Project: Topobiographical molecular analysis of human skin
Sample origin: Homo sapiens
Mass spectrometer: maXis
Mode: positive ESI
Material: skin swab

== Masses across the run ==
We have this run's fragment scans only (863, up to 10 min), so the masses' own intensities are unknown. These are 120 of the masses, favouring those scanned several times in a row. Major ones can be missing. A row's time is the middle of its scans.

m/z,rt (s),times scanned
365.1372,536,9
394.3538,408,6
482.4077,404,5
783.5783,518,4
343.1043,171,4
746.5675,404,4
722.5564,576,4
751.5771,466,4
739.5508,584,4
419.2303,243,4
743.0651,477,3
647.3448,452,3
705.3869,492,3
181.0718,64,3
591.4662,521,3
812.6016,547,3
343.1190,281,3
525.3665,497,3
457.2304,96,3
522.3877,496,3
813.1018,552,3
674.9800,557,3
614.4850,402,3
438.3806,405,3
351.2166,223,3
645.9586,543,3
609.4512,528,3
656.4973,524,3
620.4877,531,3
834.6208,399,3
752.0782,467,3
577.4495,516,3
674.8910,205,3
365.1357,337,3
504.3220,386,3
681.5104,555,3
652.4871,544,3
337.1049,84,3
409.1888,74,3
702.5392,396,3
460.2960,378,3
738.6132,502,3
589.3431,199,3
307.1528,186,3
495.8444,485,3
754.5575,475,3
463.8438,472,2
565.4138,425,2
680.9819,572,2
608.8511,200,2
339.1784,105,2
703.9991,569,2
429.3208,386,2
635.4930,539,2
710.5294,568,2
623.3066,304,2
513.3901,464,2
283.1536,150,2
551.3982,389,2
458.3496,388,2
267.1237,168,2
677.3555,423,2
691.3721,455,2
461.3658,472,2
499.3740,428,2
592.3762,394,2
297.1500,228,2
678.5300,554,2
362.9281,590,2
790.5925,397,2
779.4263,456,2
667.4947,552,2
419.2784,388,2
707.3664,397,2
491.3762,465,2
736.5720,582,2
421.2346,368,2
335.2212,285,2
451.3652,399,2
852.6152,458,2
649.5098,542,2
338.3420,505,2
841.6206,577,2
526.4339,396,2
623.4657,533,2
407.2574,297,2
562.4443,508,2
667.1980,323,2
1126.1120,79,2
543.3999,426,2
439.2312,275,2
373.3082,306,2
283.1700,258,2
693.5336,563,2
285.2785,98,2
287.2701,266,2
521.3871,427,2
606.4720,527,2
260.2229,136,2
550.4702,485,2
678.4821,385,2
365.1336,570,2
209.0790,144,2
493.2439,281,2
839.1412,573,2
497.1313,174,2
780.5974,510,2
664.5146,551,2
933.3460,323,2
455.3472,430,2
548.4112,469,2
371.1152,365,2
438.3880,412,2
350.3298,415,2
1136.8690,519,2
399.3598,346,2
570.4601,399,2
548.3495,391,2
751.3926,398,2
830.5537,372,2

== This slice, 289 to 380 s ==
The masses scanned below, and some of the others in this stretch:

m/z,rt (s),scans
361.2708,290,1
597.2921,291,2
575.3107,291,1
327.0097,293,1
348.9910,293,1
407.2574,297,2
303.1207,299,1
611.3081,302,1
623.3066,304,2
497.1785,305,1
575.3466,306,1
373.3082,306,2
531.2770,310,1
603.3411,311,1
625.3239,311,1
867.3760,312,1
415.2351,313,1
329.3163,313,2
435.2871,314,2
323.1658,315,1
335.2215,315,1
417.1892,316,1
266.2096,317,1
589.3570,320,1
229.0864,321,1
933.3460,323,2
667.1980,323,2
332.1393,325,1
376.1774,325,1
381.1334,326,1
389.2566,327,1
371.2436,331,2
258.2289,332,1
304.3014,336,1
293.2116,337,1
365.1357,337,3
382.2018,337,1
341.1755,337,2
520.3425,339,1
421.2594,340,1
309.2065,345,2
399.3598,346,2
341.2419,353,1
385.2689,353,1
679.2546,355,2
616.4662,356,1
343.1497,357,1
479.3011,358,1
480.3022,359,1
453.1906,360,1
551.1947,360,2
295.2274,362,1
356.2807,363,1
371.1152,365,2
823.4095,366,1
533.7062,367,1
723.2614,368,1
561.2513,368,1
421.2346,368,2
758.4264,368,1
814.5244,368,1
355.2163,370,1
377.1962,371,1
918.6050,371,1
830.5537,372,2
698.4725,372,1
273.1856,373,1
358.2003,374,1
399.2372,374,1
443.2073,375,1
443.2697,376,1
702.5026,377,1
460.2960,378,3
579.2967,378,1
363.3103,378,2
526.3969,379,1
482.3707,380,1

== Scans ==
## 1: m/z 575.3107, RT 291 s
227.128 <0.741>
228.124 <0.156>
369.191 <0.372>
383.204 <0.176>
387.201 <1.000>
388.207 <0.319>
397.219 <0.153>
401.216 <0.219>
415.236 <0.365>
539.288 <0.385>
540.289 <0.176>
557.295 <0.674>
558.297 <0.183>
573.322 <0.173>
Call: Likely formula C28H46O12 ([M+H]+, ion C28H47O12+). This scan alone may not settle the call.
Peak assignments: 227.128 C12H19O4+; 369.191 C19H29O7+; 383.204 C20H31O7+; 387.201 C19H31O8+; 397.219 C21H33O7+; 401.216 C20H33O8+; 539.288 C28H43O10+ (2 H2O lost); 557.295 C28H45O11+ (H2O lost)

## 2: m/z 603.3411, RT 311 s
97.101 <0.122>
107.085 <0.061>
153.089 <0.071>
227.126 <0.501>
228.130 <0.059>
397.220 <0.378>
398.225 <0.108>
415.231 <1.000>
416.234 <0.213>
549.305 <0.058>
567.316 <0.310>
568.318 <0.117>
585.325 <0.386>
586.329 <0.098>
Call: Ion formula probably C30H51O12+.
Peak assignments: 97.101 C7H13+; 107.085 C8H11+; 153.089 C9H13O2+; 227.126 C12H19O4+; 397.220 C21H33O7+; 415.231 C21H35O8+; 549.305 C30H45O9+ (3 H2O lost); 567.316 C30H47O10+ (2 H2O lost); 585.325 C30H49O11+ (H2O lost)

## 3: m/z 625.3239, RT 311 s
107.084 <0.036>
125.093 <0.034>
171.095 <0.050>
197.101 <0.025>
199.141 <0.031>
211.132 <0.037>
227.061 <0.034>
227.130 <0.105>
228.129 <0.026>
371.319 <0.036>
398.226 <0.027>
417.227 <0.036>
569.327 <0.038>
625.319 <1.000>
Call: Ion formula C30H50NaO12+; adduct and structure open. Another ion of the same compound would help confirm this.

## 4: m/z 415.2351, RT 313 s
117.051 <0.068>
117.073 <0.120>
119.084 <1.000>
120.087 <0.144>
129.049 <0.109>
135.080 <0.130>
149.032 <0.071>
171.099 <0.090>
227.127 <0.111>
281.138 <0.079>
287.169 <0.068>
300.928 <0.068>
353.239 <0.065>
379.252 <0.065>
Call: Ion formula probably C23H27N8+.
Peak assignments: 119.084 C9H11+; 227.127 C13H15N4+; 287.169 C13H19N8+

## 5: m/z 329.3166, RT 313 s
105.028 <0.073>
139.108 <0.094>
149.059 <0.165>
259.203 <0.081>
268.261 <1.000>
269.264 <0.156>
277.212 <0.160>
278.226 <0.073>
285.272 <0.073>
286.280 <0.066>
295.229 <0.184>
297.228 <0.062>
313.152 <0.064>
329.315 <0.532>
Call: Ion formula probably C19H41N2O2+.
Candidates for C19H40N2O2 [M+H]+, with the chance of each: N,N-dimethyl-3-(tetradecanoylamino)propan-1-amine oxide, CCCCCCCCCCCCCC(=O)NCCC[N+](C)(C)[O-] (0.38); 6-(2-hydroxyethylamino)-N-undecylhexanamide, CCCCCCCCCCCNC(=O)CCCCCNCCO (0.03); something else (0.59)
Peak assignments: 268.261 C17H34NO+ (C2H7NO lost); 329.315 C19H41N2O2+ (precursor)

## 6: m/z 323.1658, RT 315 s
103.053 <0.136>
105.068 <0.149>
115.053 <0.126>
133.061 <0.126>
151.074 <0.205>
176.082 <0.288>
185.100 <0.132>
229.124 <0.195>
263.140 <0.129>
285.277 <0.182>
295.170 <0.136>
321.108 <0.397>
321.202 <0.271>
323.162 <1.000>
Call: Ion formula probably C21H23O3+. This scan alone may not settle the call.

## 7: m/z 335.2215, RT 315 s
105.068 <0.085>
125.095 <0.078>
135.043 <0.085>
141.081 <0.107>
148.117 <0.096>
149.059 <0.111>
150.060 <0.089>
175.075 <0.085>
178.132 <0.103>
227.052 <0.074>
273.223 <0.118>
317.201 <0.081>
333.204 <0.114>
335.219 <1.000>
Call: Ion formula probably C20H31O4+. This scan alone may not settle the call.

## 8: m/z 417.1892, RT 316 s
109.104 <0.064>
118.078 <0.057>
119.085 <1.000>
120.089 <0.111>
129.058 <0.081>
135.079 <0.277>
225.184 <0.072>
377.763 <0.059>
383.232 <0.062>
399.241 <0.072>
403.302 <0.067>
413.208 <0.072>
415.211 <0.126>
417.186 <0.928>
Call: Ion formula probably C21H30NaO7+. This scan alone may not settle the call.
Peak assignments: 119.085 C9H11+; 417.186 C21H30NaO7+ (precursor)

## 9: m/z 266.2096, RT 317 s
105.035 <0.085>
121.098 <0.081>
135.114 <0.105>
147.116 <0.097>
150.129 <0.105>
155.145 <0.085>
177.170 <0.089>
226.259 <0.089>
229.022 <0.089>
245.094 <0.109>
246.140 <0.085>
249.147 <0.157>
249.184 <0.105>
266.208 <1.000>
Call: Ion formula C14H29NNaO2+; adduct and structure open. Another ion of the same compound would help confirm this.

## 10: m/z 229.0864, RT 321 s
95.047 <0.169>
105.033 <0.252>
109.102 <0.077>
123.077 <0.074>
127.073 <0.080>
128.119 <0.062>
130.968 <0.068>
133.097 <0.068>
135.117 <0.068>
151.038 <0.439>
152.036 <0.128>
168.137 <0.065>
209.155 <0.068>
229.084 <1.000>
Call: Likely formula C14H12O3 ([M+H]+, ion C14H13O3+).

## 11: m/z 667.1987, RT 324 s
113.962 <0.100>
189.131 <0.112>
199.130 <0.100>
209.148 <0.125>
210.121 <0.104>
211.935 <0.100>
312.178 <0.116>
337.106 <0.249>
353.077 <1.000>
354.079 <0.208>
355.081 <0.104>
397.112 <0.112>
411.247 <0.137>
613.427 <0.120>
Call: Ion formula probably C32H36NaO14+.
Peak assignments: 209.148 C11H22NaO2+

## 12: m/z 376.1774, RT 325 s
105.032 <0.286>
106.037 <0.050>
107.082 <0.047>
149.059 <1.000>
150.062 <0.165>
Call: [M+NH4]+ of C20H22O6: Triethylene glycol dibenzoate, O=C(OCCOCCOCCOC(=O)c1ccccc1)c1ccccc1. Likely class: Benzene and substituted derivatives.
Candidates for C20H22O6 [M+NH4]+, with the chance of each: Triethylene glycol dibenzoate, O=C(OCCOCCOCCOC(=O)c1ccccc1)c1ccccc1 (0.93); something else (0.07)
Peak assignments: 105.032 C7H5O+ benzoyl; 149.059 C9H9O2+ (piece *CCOC(=O)c1ccccc1)

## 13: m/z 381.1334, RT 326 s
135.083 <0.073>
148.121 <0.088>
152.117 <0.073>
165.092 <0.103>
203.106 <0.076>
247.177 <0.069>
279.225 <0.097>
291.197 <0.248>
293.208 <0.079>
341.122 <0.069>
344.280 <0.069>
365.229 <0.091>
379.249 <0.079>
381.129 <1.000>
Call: Appears at about the same time as scan 12, and together they fit one molecule, C20H22O6, as [M+NH4]+ there and [M+Na]+ here. That would make the ion C20H22NaO6+.

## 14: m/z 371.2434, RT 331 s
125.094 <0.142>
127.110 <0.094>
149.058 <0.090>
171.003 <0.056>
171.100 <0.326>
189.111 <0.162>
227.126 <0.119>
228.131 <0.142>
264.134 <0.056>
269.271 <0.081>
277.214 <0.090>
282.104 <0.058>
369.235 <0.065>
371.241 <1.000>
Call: Ion formula probably C20H35O6+. This scan alone may not settle the call.

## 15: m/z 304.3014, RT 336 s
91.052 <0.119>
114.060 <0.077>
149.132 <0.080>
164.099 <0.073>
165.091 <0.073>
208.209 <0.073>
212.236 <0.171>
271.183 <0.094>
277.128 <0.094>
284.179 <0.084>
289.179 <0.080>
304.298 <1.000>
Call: Ion formula probably C21H38N+.

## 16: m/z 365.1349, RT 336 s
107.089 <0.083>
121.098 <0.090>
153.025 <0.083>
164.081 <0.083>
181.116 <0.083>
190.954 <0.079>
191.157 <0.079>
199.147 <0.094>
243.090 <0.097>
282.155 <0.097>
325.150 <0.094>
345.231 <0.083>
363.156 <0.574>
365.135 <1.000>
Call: Ion formula probably C20H22NaO5+. Another ion of the same compound would help confirm this.

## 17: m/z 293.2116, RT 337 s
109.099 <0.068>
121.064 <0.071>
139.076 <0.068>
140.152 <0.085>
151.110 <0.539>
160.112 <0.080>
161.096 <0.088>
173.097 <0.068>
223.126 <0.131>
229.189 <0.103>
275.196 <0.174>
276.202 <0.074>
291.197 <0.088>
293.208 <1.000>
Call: Ion formula probably C18H29O3+.
Peak assignments: 109.099 C8H13+; 121.064 C8H9O+; 139.076 C8H11O2+; 151.110 C10H15O+; 161.096 C11H13O+; 275.196 C18H27O2+ (H2O lost); 293.208 C18H29O3+ (precursor)

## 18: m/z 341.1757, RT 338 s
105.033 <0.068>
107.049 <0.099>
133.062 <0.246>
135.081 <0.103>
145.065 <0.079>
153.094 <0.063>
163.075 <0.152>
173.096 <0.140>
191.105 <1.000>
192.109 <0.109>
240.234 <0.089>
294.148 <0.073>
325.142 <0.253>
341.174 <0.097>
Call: [M+H]+ of C21H24O4; a weak lead is Bisphenol A diglycidyl ether, CC(C)(c1ccc(OCC2CO2)cc1)c1ccc(OCC2CO2)cc1 or something close to it. This scan alone may not settle the call.
Candidates for C21H24O4 [M+H]+, with the chance of each: Bisphenol A diglycidyl ether, CC(C)(c1ccc(OCC2CO2)cc1)c1ccc(OCC2CO2)cc1 (0.29); CC(C)(c1ccc(OCC2CO2)cc1)c1ccc(OC2CCO2)cc1 (0.03); something else (0.68)
Peak assignments: 105.033 C7H5O+; 107.049 C7H7O+; 133.062 C9H9O+; 135.081 C9H11O+; 145.065 C10H9O+; 163.075 C10H11O2+; 173.096 C12H13O+; 191.105 C12H15O2+; 325.142 C20H21O4+ (CH4 lost); 341.174 C21H25O4+ (precursor)

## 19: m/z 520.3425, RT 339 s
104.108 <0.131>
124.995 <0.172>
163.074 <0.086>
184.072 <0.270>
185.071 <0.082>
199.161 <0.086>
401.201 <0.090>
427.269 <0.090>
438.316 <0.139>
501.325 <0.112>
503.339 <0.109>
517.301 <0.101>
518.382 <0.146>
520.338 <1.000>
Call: Ion formula probably C26H51NO7P+. This scan alone may not settle the call.

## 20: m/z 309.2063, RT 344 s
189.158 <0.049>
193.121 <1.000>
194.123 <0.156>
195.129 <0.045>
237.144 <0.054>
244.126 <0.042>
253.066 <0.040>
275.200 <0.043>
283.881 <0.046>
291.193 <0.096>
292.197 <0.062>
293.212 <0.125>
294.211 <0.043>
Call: Tentatively the lipid FA 18:4;O2 (C18H28O4, [M+H]+).
Peak assignments: 193.121 C12H17O2+; 291.193 C18H27O3+ (H2O lost)

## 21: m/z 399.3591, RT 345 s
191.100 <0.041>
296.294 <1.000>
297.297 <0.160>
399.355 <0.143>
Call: Likely pendecamaine, CCCCCCCCCCCCCCCC(=O)NCCC[N+](C)(C)CC(=O)[O-] or a close isomer (C23H46N2O3, [M+H]+).
Peak assignments: 296.294 C19H38NO+; 399.355 C23H47N2O3+ (precursor)

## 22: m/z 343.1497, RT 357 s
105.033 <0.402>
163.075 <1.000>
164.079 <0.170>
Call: Likely Di(propylene glycol) dibenzoate, CC(COCC(C)OC(=O)c1ccccc1)OC(=O)c1ccccc1 or a close isomer (C20H22O5, [M+H]+). Likely class: Benzene and substituted derivatives.
Candidates for C20H22O5 [M+H]+, with the chance of each: Di(propylene glycol) dibenzoate, CC(COCC(C)OC(=O)c1ccccc1)OC(=O)c1ccccc1 (0.30); 2-(2-benzoyloxypropoxy)propyl benzoate, CC(COC(=O)c1ccccc1)OCC(C)OC(=O)c1ccccc1 (0.11); 3-(3-benzoyloxypropoxy)propyl benzoate, O=C(OCCCOCCCOC(=O)c1ccccc1)c1ccccc1 (0.10); 2-(1-benzoyloxypropan-2-yloxy)propyl benzoate, CC(COC(=O)c1ccccc1)OC(C)COC(=O)c1ccccc1 (0.09); something else (0.40)
Peak assignments: 105.033 C7H5O+; 163.075 C10H11O2+

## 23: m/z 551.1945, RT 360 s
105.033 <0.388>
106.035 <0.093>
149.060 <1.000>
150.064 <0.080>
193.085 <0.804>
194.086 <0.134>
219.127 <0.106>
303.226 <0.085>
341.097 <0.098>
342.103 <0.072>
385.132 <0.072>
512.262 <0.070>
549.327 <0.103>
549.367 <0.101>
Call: Likely formula C30H30O10 ([M+H]+, ion C30H31O10+). This scan alone may not settle the call.
Candidates for C30H30O10 [M+H]+, with the chance of each: O=C(OCCOCCOC(=O)c1ccccc1C(=O)OCCOCCOC(=O)c1ccccc1)c1ccccc1 (in silico) (0.18); something else (0.82)
Peak assignments: 105.033 C7H5O+; 149.060 C9H9O2+; 193.085 C11H13O3+; 341.097 C19H17O6+

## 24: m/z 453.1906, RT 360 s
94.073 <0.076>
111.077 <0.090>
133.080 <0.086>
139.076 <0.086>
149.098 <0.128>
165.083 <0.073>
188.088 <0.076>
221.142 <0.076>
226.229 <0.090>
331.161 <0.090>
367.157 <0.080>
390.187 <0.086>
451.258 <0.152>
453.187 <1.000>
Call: Ion formula probably C24H30NaO7+. Another ion of the same compound would help confirm this.

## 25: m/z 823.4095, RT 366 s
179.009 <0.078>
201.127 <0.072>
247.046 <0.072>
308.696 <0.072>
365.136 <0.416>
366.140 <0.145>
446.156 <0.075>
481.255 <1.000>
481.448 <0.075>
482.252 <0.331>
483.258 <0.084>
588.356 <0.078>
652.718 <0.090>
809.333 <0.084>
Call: [2M+Na]+ of C20H32O8; a weak lead is (AA-BD)2 cylic, O=C1CCCCC(=O)OCCCCOC(=O)CCCCC(=O)OCCCCO1 or something close to it. Another ion of the same compound would help confirm this.
Peak assignments: 201.127 C14H17O+; 247.046 C9H11O8+

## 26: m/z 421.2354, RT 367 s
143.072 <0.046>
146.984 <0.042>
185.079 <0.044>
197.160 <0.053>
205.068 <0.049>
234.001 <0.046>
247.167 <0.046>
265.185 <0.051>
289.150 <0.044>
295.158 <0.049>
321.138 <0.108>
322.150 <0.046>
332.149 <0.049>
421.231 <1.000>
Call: Ion formula probably C18H39NaO7P+. This scan alone may not settle the call.

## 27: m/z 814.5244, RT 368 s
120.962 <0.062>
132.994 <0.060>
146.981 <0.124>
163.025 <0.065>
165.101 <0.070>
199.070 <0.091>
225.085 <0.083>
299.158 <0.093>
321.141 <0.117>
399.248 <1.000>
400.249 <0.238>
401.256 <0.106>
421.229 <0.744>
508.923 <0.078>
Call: Tentatively Tri(butoxyethyl)phosphate, CCCCOCCOP(=O)(OCCOCCCC)OCCOCCCC (C18H39O7P, [2M+NH4]+). Another ion of the same compound would help confirm this.
Peak assignments: 199.070 C6H16O5P+; 225.085 C8H18O5P+; 299.158 C12H28O6P+

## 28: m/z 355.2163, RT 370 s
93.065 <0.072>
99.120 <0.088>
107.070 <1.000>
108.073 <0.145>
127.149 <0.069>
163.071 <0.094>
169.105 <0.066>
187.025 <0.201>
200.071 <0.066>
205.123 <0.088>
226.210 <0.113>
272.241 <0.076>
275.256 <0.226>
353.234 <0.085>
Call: Likely 2-(2-dodecoxyethoxy)ethyl hydrogen sulfate, CCCCCCCCCCCCOCCOCCOS(=O)(=O)O or a close isomer (C16H34O6S, [M+H]+). This scan alone may not settle the call.
Peak assignments: 107.070 C4H11O3+; 127.149 C9H19+; 169.105 C10H17S+; 187.025 C4H11O6S+; 275.256 C16H35O3+ (SO3 lost)

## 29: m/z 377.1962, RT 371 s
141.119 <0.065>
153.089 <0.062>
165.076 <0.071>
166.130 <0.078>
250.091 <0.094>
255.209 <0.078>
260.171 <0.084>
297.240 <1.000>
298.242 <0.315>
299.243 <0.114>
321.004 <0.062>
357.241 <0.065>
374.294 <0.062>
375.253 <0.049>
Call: Elutes with scan 28, and the two masses fit one molecule, C16H34O6S, as [M+H]+ there and [M+Na]+ here. So this ion is probably C16H34NaO6S+.
Candidates for C16H34O6S [M+Na]+, with the chance of each: 2-(2-dodecoxyethoxy)ethyl hydrogen sulfate, CCCCCCCCCCCCOCCOCCOS(=O)(=O)O (0.42); something else (0.58)
Peak assignments: 165.076 C6H13O5+; 297.240 C16H34NaO3+ (SO3 lost)

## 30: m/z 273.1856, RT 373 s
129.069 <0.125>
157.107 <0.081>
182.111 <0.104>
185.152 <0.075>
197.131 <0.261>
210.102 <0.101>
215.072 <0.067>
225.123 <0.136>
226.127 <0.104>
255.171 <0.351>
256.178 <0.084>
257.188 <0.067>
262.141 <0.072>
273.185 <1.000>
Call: Tentatively Galaxolidone, CC1COC(=O)c2cc3c(cc21)C(C)(C)C(C)C3(C)C (C18H24O2, [M+H]+).

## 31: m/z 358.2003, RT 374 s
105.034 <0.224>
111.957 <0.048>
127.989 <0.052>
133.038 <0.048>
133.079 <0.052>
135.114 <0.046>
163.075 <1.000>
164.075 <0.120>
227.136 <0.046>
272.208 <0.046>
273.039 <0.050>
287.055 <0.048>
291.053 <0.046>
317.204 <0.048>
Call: Ion formula probably C21H28NO4+. This scan alone may not settle the call.
Peak assignments: 105.034 C7H5O+; 135.114 C10H15+; 163.075 C10H11O2+

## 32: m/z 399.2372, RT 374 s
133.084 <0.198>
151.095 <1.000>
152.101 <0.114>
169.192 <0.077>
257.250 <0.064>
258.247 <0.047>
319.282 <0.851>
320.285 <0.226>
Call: [M+H]+ of C18H38O7S; a weak lead is 2-[2-(2-dodecoxyethoxy)ethoxy]ethyl hydrogen sulfate, CCCCCCCCCCCCOCCOCCOCCOS(=O)(=O)O or something close to it.
Peak assignments: 133.084 C6H13O3+; 151.095 C6H15O4+; 319.282 C18H39O4+ (SO3 lost)

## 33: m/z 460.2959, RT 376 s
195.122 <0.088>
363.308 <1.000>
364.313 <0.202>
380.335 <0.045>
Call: [M+NH4]+ of C20H42O8S; a weak lead is CCCCCCCCCCCCOCCOCCOCCOCCOS(=O)(=O)O or something close to it.
Peak assignments: 195.122 C8H19O5+; 363.308 C20H43O5+ (H3NO3S lost)

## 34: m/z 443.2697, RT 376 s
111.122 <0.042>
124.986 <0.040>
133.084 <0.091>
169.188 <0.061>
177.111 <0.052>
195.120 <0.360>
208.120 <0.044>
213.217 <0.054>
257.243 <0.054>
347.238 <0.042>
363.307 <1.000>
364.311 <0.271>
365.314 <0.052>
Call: Appears at about the same time as scan 33, and the two masses fit one molecule, C20H42O8S, as [M+NH4]+ there and [M+H]+ here. [M+H]+ of C20H42O8S; a weak lead is CCCCCCCCCCCCOCCOCCOCCOCCOS(=O)(=O)O or something close to it.
Peak assignments: 133.084 C6H13O3+; 177.111 C8H17O4+; 257.243 C16H33O2+; 347.238 C18H35O6+; 363.307 C20H43O5+ (SO3 lost)

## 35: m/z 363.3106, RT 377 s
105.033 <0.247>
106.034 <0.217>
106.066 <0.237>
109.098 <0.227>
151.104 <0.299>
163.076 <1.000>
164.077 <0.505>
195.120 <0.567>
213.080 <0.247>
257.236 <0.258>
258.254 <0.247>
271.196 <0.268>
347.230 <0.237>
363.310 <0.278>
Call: Ion formula probably C20H43O5+. This scan alone may not settle the call.

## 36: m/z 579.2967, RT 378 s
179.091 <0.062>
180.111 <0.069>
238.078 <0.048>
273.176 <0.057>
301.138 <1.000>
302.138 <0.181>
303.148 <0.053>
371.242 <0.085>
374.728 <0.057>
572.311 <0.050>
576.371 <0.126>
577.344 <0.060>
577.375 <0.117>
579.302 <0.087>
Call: Ion formula probably C32H44NaO8+. This scan alone may not settle the call.
Peak assignments: 179.091 C7H15O5+

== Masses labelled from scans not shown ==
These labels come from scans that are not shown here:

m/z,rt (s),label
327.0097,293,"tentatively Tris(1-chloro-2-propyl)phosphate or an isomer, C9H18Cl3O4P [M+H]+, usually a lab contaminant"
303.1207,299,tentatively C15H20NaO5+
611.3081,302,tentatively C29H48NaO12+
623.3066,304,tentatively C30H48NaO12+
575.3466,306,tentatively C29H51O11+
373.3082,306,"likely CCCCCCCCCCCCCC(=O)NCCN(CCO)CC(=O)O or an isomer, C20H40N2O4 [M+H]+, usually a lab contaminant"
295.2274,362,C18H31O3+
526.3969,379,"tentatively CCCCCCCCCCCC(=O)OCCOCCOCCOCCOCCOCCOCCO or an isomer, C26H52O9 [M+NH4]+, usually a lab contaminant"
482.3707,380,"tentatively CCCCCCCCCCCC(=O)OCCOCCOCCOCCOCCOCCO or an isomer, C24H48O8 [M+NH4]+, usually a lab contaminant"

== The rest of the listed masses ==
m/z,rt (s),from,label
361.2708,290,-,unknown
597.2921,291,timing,probably [M+Na]+ of the molecule that gives 575.3107 (C28H46O12)
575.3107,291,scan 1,probably C28H46O12 [M+H]+
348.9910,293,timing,"probably [M+Na]+ of the molecule that gives 327.0097 (tentatively Tris(1-chloro-2-propyl)phosphate or an isomer), usually a lab contaminant"
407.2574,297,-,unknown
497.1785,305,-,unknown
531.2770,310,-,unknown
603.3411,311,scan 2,tentatively C30H51O12+
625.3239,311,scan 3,probably C30H50NaO12+
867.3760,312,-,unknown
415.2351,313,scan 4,tentatively C23H27N8+
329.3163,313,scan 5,tentatively C19H41N2O2+
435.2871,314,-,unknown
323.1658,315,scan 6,tentatively C21H23O3+
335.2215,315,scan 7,tentatively C20H31O4+
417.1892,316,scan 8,tentatively C21H30NaO7+
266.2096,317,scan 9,probably C14H29NNaO2+
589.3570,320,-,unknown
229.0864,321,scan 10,probably C14H12O3 [M+H]+
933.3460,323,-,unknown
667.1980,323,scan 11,tentatively C32H36NaO14+
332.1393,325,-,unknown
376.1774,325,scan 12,"Triethylene glycol dibenzoate, C20H22O6 [M+NH4]+, usually a lab contaminant"
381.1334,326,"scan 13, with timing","probably [M+Na]+ of the molecule that gives 376.1774 (Triethylene glycol dibenzoate), usually a lab contaminant"
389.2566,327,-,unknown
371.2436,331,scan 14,tentatively C20H35O6+
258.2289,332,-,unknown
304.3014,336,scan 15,tentatively C21H38N+
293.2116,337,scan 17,tentatively C18H29O3+
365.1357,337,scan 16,tentatively C20H22NaO5+
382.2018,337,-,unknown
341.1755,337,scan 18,"tentatively Bisphenol A diglycidyl ether or an isomer, C21H24O4 [M+H]+, usually a lab contaminant"
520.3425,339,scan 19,tentatively C26H51NO7P+
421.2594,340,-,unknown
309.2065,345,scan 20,"tentatively FA 18:4;O2, C18H28O4 [M+H]+"
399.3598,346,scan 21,"likely pendecamaine or an isomer, C23H46N2O3 [M+H]+, usually a lab contaminant"
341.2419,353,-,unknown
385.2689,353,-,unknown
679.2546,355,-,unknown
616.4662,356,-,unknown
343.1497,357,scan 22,"likely Di(propylene glycol) dibenzoate or an isomer, C20H22O5 [M+H]+, usually a lab contaminant"
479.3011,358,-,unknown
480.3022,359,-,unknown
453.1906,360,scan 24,tentatively C24H30NaO7+
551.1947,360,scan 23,probably C30H30O10 [M+H]+
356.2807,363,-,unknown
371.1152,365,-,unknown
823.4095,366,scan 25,"tentatively (AA-BD)2 cylic or an isomer, C20H32O8 [2M+Na]+, usually a lab contaminant"
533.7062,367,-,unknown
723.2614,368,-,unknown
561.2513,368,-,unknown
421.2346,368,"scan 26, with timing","probably [M+Na]+ of the molecule that gives 814.5244 (tentatively Tri(butoxyethyl)phosphate), usually a lab contaminant"
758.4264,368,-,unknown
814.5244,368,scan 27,"tentatively Tri(butoxyethyl)phosphate, C18H39O7P [2M+NH4]+, usually a lab contaminant"
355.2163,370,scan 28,"likely 2-(2-dodecoxyethoxy)ethyl hydrogen sulfate or an isomer, C16H34O6S [M+H]+, usually a lab contaminant"
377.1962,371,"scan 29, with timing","probably [M+Na]+ of the molecule that gives 355.2163 (likely 2-(2-dodecoxyethoxy)ethyl hydrogen sulfate or an isomer), usually a lab contaminant"
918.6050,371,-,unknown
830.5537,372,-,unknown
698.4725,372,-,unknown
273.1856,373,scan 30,"tentatively Galaxolidone, C18H24O2 [M+H]+, usually a lab contaminant"
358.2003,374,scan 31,tentatively C21H28NO4+
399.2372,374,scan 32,"tentatively 2-[2-(2-dodecoxyethoxy)ethoxy]ethyl hydrogen sulfate or an isomer, C18H38O7S [M+H]+, usually a lab contaminant"
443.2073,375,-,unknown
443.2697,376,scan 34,"tentatively CCCCCCCCCCCCOCCOCCOCCOCCOS(=O)(=O)O or an isomer, C20H42O8S [M+H]+, usually a lab contaminant"
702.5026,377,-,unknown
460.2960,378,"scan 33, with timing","probably [M+NH4]+ of the molecule that gives 443.2697 (tentatively CCCCCCCCCCCCOCCOCCOCCOCCOS(=O)(=O)O or an isomer), usually a lab contaminant"
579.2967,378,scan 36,tentatively C32H44NaO8+
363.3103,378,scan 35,tentatively C20H43O5+

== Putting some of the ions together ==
- At 291 s, 2 masses probably come from one molecule, C28H46O12: 575.3107 [M+H]+ and 597.2921 [M+Na]+.
- At 293 s, 2 masses probably come from one molecule, tentatively Tris(1-chloro-2-propyl)phosphate or an isomer (C9H18Cl3O4P), usually a lab contaminant: 327.0097 [M+H]+ and 348.9910 [M+Na]+.
- At 325 s, 2 masses probably come from one molecule, Triethylene glycol dibenzoate (C20H22O6), usually a lab contaminant: 376.1774 [M+NH4]+ and 381.1334 [M+Na]+.
- At 368 s, 2 masses probably come from one molecule, tentatively Tri(butoxyethyl)phosphate (C18H39O7P), usually a lab contaminant: 814.5244 [2M+NH4]+ and 421.2346 [M+Na]+.
- At 370 s, 2 masses probably come from one molecule, likely 2-(2-dodecoxyethoxy)ethyl hydrogen sulfate or an isomer (C16H34O6S), usually a lab contaminant: 355.2163 [M+H]+ and 377.1962 [M+Na]+.
- At 376 s, 2 masses probably come from one molecule, tentatively CCCCCCCCCCCCOCCOCCOCCOCCOS(=O)(=O)O or an isomer (C20H42O8S), usually a lab contaminant: 443.2697 [M+H]+ and 460.2960 [M+NH4]+.